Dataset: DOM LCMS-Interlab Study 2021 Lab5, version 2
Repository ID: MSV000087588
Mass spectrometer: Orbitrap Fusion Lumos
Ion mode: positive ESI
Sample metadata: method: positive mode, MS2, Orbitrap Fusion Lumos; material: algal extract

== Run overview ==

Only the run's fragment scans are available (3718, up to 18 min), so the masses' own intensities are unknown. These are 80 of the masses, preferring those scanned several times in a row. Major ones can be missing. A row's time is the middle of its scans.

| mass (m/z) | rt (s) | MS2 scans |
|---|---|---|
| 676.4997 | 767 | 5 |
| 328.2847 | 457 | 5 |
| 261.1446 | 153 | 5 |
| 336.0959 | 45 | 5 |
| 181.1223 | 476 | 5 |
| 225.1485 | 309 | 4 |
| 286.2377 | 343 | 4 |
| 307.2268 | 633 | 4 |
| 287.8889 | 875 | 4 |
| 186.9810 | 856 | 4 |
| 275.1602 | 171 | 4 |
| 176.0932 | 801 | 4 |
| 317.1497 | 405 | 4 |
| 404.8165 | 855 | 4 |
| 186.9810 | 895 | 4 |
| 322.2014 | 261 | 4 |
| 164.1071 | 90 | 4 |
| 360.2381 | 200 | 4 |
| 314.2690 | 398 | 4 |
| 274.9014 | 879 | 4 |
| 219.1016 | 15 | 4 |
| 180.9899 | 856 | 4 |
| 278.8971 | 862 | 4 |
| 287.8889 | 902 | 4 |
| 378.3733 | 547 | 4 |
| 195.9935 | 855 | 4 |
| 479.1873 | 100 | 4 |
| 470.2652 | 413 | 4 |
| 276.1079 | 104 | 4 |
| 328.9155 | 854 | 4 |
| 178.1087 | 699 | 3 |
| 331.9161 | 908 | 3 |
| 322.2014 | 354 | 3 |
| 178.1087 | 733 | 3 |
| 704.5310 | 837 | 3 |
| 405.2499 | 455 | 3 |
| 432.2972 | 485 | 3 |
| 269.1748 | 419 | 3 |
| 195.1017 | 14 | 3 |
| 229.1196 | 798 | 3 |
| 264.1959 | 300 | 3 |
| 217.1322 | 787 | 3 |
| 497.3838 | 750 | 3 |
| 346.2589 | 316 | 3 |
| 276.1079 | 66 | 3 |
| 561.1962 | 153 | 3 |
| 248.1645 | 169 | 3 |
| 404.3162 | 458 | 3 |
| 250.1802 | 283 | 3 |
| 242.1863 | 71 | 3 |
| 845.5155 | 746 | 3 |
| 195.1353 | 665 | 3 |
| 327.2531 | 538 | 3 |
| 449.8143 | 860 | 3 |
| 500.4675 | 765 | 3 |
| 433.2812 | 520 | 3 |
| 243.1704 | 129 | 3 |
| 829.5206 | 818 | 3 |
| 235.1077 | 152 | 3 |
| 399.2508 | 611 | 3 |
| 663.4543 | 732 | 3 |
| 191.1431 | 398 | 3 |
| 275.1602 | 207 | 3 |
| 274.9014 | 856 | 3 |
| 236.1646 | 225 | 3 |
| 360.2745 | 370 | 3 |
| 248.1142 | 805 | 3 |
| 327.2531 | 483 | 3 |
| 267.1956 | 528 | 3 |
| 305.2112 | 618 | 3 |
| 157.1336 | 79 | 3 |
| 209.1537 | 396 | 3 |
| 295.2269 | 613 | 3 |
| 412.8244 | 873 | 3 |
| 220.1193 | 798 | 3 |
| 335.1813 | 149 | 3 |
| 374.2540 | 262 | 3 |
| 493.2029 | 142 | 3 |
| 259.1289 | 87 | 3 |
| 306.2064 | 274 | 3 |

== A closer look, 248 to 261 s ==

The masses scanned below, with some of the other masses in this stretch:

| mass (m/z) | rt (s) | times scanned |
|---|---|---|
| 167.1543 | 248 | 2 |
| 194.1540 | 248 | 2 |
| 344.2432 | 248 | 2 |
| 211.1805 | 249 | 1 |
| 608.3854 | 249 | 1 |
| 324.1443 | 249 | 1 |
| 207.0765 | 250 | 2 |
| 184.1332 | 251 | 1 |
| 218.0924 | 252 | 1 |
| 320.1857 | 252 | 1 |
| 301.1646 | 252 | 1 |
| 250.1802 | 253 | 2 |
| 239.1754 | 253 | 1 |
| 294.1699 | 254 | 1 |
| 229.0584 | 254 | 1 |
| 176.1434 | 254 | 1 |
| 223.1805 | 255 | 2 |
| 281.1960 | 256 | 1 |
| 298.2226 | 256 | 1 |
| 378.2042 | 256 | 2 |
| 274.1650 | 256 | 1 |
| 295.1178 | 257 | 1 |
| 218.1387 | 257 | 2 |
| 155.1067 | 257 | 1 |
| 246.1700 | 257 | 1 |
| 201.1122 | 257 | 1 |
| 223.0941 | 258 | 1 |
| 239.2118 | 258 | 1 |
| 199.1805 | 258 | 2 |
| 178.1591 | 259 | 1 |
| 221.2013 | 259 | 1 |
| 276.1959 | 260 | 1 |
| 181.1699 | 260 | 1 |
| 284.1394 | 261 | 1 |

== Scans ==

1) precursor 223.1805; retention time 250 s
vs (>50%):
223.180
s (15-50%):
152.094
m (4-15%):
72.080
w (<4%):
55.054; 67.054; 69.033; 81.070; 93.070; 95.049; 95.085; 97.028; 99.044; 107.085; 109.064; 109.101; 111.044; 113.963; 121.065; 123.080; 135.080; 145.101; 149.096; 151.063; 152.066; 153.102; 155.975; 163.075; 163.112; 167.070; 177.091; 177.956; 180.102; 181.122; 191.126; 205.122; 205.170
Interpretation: C13H23N2O+; most likely C13H22N2O as [M+H]+. No structure assigned. Confidence 0.85.
Peaks: 55.054: C4H7+; 67.054: C5H7+; 69.033: C4H5O+; 72.080: C4H10N+; 81.070: C6H9+; 93.070: C7H9+; 95.049: C6H7O+; 95.085: C7H11+; 107.085: C8H11+; 109.064: C7H9O+; 109.101: C8H13+; 121.065: C8H9O+; 123.080: C8H11O+; 135.080: C9H11O+ (loss of C4H12N2); 145.101: C11H13+; 149.096: C10H13O+ (loss of C3H10N2); 152.094: C8H12N2O+•; 153.102: C8H13N2O+ (loss of C5H10); 163.112: C11H15O+ (loss of C2H8N2); 205.170: C13H21N2+ (loss of H2O); 223.180: C13H23N2O+ (precursor)

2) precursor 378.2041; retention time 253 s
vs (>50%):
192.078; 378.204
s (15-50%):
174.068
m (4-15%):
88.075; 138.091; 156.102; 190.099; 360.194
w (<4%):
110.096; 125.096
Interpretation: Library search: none. Ranked ion formulas (unconfirmed): C17H33NO6P+ 0.79. If right, neutral C17H32NO6P, [M+H]+. Under C17H33NO6P+: fragment formulas: 360.194 C17H31NO5P+, 192.078 C7H15NO3P+, 156.102 C8H14NO2+, 138.091 C8H12NO+, 88.075 C4H10NO+.

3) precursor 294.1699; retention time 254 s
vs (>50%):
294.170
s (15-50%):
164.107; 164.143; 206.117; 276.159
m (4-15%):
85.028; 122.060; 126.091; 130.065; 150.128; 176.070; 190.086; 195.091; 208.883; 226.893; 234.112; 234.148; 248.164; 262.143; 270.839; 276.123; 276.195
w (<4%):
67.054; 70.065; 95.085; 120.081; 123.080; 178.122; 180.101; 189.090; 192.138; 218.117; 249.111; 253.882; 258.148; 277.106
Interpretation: The ion is C16H24NO4+. Confidence 0.97.
Peaks: 67.054: C5H7+; 70.065: C4H8N+; 85.028: C4H5O2+; 95.085: C7H11+; 120.081: C8H10N+; 122.060: C7H8NO+; 123.080: C8H11O+; 126.091: C7H12NO+; 130.065: C9H8N+; 150.128: C10H16N+; 164.107: C10H14NO+; 164.143: C11H18N+; 176.070: C10H10NO2+; 178.122: C11H16NO+; 180.101: C10H14NO2+; 189.090: C12H13O2+; 190.086: C11H12NO2+; 192.138: C12H18NO+; 206.117: C12H16NO2+ (loss of C4H8O2); 218.117: C13H16NO2+ (loss of C3H8O2); 234.112: C13H16NO3+ (loss of C3H8O); 234.148: C14H20NO2+ (loss of C2H4O2); 248.164: C15H22NO2+ (loss of CH2O2); 249.111: C14H17O4+ (loss of C2H7N); 258.148: C16H20NO2+ (loss of 2 H2O); 262.143: C15H20NO3+ (loss of CH4O); 276.159: C16H22NO3+ (loss of H2O); 294.170: C16H24NO4+ (precursor)

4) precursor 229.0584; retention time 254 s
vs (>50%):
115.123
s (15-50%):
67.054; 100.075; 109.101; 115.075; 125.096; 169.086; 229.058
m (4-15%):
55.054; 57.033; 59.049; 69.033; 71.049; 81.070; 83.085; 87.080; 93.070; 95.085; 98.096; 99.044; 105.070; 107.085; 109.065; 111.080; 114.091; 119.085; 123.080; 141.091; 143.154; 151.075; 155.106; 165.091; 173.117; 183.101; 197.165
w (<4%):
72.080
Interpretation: The ion is C10H10N2NaO3+. Another ion of the same compound would help confirm this. Some main peaks are unassigned, so the spectrum may be mixed.

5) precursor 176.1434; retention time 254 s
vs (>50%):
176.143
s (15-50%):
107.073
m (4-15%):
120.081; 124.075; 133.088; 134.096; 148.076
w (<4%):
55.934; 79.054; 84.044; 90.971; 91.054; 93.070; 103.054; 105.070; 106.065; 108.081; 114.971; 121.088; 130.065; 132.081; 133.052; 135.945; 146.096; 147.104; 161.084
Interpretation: The ion is C12H18N+. Confidence 0.98.
Peaks: 79.054: C6H7+ (loss of C6H11N); 106.065: C7H8N+ (loss of C5H10); 107.073: C7H9N+•; 108.081: C7H10N+ (loss of C5H8); 120.081: C8H10N+ (loss of C4H8); 132.081: C9H10N+ (loss of C3H8); 134.096: C9H12N+ (loss of C3H6); 146.096: C10H12N+ (loss of C2H6); 176.143: C12H18N+ (precursor)

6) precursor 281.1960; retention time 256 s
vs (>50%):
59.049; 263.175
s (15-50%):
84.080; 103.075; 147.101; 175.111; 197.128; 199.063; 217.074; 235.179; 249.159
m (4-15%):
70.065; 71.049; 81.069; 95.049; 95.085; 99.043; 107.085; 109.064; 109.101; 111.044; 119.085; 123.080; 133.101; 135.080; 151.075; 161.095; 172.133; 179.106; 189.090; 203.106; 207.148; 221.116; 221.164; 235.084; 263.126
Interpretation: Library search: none. Formula: undetermined. Small ions: 172.133 C9H18NO2+, 147.101 C7H15O3+, 103.075 C5H11O2+, 84.080 C5H10N+, 81.069 C6H9+, 71.049 C4H7O+, 70.065 C4H8N+, 59.049 C3H7O+. Commonly read as 84.080 (lysine or pipecolate immonium), though other structures fit.

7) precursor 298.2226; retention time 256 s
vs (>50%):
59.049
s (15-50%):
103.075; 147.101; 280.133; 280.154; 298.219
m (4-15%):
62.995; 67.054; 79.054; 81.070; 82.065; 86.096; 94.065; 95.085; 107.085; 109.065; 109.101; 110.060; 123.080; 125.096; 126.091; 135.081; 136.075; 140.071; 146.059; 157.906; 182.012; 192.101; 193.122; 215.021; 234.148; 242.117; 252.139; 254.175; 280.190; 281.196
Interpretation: C13H32NO6+; most likely C13H28O6 as [M+NH4]+. No structure assigned. Confidence 0.97. Likely class: Organooxygen compounds.
Peaks: 59.049: C3H7O+; 67.054: C5H7+; 79.054: C6H7+; 81.070: C6H9+; 95.085: C7H11+; 103.075: C5H11O2+; 107.085: C8H11+; 109.065: C7H9O+; 109.101: C8H13+; 123.080: C8H11O+; 125.096: C8H13O+; 135.081: C9H11O+; 147.101: C7H15O3+; 281.196: C13H29O6+ (loss of NH3); 298.219: C13H32NO6+ (precursor)

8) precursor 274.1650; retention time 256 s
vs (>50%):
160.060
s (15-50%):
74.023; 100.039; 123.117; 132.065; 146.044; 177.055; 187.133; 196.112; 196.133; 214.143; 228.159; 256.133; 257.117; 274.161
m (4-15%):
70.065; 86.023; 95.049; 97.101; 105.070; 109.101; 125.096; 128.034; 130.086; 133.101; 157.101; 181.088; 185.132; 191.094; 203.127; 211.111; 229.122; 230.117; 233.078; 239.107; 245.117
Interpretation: C13H24NO5+; most likely C13H23NO5 as [M+H]+. No structure assigned. Confidence 0.85.
Peaks: 70.065: C4H8N+; 74.023: C2H4NO2+; 86.023: C3H4NO2+; 95.049: C6H7O+; 97.101: C7H13+; 100.039: C4H6NO2+; 105.070: C8H9+; 109.101: C8H13+; 123.117: C9H15+; 125.096: C8H13O+; 128.034: C5H6NO3+; 130.086: C6H12NO2+; 132.065: C5H10NO3+; 133.101: C10H13+; 146.044: C5H8NO4+; 157.101: C12H13+; 160.060: C6H10NO4+; 187.133: C10H19O3+ (loss of C3H5NO2); 191.094: C11H13NO2+•; 196.133: C11H18NO2+ (loss of C2H6O3); 203.127: C10H19O4+ (loss of C3H5NO); 214.143: C11H20NO3+ (loss of C2H4O2); 228.159: C12H22NO3+ (loss of CH2O2); 274.161: C13H24NO5+ (precursor)

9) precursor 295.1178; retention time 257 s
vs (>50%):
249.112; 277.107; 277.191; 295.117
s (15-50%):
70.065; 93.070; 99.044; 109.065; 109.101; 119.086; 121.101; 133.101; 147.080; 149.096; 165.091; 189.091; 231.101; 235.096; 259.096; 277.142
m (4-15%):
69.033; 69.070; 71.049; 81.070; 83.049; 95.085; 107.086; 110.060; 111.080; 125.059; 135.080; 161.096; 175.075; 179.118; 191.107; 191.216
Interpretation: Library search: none. Formula: undetermined. Losses from the precursor: H2O to 277.107, 2 H2O to 259.096, CH2O2 to 249.112, CH2O2 + H2O to 231.101. Small ions: 165.091 C10H13O2+, 149.096 C10H13O+, 135.080 C9H11O+, 133.101 C10H13+, 125.059 C7H9O2+, 121.101 C9H13+, 119.086 C9H11+, 111.080 C7H11O+, 110.060 C6H8NO+, 109.101 C8H13+, 109.065 C7H9O+, 107.086 C8H11+, 99.044 C5H7O2+, 95.085 C7H11+, 93.070 C7H9+, 83.049 C5H7O+, 81.070 C6H9+, 71.049 C4H7O+, 70.065 C4H8N+, 69.070 C5H9+, 69.033 C4H5O+. Commonly read as 70.065 (proline immonium), though other structures fit.

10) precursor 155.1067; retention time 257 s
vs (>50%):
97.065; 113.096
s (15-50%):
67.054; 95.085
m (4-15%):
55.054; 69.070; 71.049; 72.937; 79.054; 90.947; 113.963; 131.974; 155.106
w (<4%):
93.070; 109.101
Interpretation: The ion is C9H15O2+. Confidence 1.00.
Peaks: 55.054: C4H7+; 67.054: C5H7+ (loss of C4H8O2); 69.070: C5H9+ (loss of C4H6O2); 71.049: C4H7O+ (loss of C5H8O); 79.054: C6H7+ (loss of C3H8O2); 95.085: C7H11+ (loss of C2H4O2); 97.065: C6H9O+ (loss of C3H6O); 113.096: C7H13O+ (loss of C2H2O); 155.106: C9H15O2+ (precursor)

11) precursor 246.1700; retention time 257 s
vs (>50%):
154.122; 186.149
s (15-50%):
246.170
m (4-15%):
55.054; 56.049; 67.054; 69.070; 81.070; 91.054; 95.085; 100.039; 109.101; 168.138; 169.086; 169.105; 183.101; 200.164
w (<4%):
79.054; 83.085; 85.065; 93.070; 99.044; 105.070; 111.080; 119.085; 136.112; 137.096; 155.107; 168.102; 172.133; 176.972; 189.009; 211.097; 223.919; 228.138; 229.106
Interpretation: The ion is C12H24NO4+. Confidence 1.00. Likely class: Carboxylic acids and derivatives.
Peaks: 55.054: C4H7+; 56.049: C3H6N+; 67.054: C5H7+; 69.070: C5H9+; 81.070: C6H9+; 91.054: C7H7+; 95.085: C7H11+; 100.039: C4H6NO2+; 109.101: C8H13+; 154.122: C9H16NO+ (loss of C3H8O3); 168.138: C10H18NO+ (loss of C2H6O3); 169.086: C9H13O3+; 183.101: C10H15O3+; 186.149: C10H20NO2+ (loss of C2H4O2); 200.164: C11H22NO2+ (loss of CH2O2); 246.170: C12H24NO4+ (precursor)

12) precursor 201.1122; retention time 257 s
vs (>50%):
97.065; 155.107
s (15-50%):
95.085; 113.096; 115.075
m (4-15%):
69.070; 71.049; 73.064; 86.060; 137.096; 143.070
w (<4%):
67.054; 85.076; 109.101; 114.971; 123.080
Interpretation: C10H17O4+; most likely C10H16O4 as [M+H]+. No structure assigned. Confidence 0.85.
Peaks: 69.070: C5H9+; 71.049: C4H7O+; 73.064: C4H9O+; 95.085: C7H11+; 97.065: C6H9O+; 113.096: C7H13O+ (loss of C3H4O3); 115.075: C6H11O2+ (loss of C4H6O2); 137.096: C9H13O+ (loss of CH2O2 + H2O); 143.070: C7H11O3+ (loss of C3H6O); 155.107: C9H15O2+ (loss of CH2O2)

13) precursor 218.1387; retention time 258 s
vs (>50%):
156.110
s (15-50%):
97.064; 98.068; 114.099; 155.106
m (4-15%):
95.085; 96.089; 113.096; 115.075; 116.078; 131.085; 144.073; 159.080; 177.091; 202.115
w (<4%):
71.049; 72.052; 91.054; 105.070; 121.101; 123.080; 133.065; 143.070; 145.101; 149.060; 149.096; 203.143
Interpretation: Elutes with scan 12, and the two masses fit one molecule, C10H16O4, as [M+H]+ there and [M+NH4]+ here. So this ion is probably C10H20NO4+.

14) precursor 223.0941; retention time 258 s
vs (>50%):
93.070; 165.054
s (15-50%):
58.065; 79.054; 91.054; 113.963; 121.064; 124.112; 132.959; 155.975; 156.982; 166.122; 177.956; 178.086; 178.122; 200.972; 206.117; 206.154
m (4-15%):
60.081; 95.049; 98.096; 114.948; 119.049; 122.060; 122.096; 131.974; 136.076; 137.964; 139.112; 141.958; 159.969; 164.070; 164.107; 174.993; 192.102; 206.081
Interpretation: Appears at about the same time as scan 12, and together they fit one molecule, C10H16O4, as [M+H]+ there and [M+Na]+ here. The ion is then C10H16NaO4+.

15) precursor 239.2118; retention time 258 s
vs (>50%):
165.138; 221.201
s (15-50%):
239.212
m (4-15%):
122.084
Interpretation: C14H27N2O+; most likely C14H26N2O as [M+H]+. No structure assigned. Confidence 0.86.
Peaks: 165.138: C10H17N2+ (loss of C4H10O); 221.201: C14H25N2+ (loss of H2O); 239.212: C14H27N2O+ (precursor)

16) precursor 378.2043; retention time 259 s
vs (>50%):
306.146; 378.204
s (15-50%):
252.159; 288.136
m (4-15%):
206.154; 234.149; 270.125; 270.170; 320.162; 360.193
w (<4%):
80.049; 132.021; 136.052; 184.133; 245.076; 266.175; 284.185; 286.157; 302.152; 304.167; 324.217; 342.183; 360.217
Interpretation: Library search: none. Ranked ion formulas (unconfirmed): C17H33NO6P+ 0.67. If right, neutral C17H32NO6P, [M+H]+. Under C17H33NO6P+: assigned ions: 360.193 C17H31NO5P+, 320.162 C14H27NO5P+, 306.146 C13H25NO5P+, 304.167 C14H27NO4P+, 302.152 C14H25NO4P+, 288.136 C13H23NO4P+, 286.157 C14H25NO3P+, 252.159 C14H22NO3+, 234.149 C14H20NO2+, 206.154 C13H20NO+. Losses from the precursor: H2O to 360.193.

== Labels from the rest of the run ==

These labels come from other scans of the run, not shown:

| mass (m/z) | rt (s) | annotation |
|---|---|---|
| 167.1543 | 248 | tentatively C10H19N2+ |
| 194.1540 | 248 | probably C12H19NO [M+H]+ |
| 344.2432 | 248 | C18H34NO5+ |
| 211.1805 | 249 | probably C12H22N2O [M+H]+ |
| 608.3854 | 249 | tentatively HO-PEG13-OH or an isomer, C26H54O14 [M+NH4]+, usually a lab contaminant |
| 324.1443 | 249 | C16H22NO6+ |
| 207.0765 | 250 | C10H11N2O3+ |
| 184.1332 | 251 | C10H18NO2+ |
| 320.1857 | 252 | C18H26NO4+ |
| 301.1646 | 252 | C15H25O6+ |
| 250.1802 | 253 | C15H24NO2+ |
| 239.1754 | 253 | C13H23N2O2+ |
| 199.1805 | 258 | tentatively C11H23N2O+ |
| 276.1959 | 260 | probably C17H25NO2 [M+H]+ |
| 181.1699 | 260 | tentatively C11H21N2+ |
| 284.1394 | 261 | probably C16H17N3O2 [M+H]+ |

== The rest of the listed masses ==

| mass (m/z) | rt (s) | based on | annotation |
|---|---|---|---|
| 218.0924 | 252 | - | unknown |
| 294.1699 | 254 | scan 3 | C16H24NO4+ |
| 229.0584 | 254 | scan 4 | probably C10H10N2NaO3+ (the spectrum may be mixed) |
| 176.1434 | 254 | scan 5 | C12H18N+ |
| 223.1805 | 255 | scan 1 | probably C13H22N2O [M+H]+ |
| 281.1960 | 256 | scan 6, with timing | probably [M+H]+ of the molecule that gives 298.2226 (C13H28O6) |
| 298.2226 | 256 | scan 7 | probably C13H28O6 [M+NH4]+ |
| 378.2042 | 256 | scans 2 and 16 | unknown |
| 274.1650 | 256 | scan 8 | probably C13H23NO5 [M+H]+ |
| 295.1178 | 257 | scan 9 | unknown |
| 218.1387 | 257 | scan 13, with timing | probably [M+NH4]+ of the molecule that gives 201.1122 (C10H16O4) |
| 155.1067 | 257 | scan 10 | C9H15O2+ |
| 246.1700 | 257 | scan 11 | C12H24NO4+ |
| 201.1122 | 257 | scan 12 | probably C10H16O4 [M+H]+ |
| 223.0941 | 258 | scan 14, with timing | probably [M+Na]+ of the molecule that gives 201.1122 (C10H16O4) |
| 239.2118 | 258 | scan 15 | probably C14H26N2O [M+H]+ |
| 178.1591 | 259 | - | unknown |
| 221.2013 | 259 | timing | probably [M+H-H2O]+ of the molecule that gives 239.2118 (C14H26N2O) |

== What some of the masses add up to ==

- At 256 s, 2 masses probably come from one molecule, C13H28O6: 298.2226 [M+NH4]+ and 281.1960 [M+H]+.
- At 257 s, 3 masses probably come from one molecule, C10H16O4: 201.1122 [M+H]+, 223.0941 [M+Na]+ and 218.1387 [M+NH4]+.
- At 258 s, 2 masses probably come from one molecule, C14H26N2O: 239.2118 [M+H]+ and 221.2013 [M+H-H2O]+.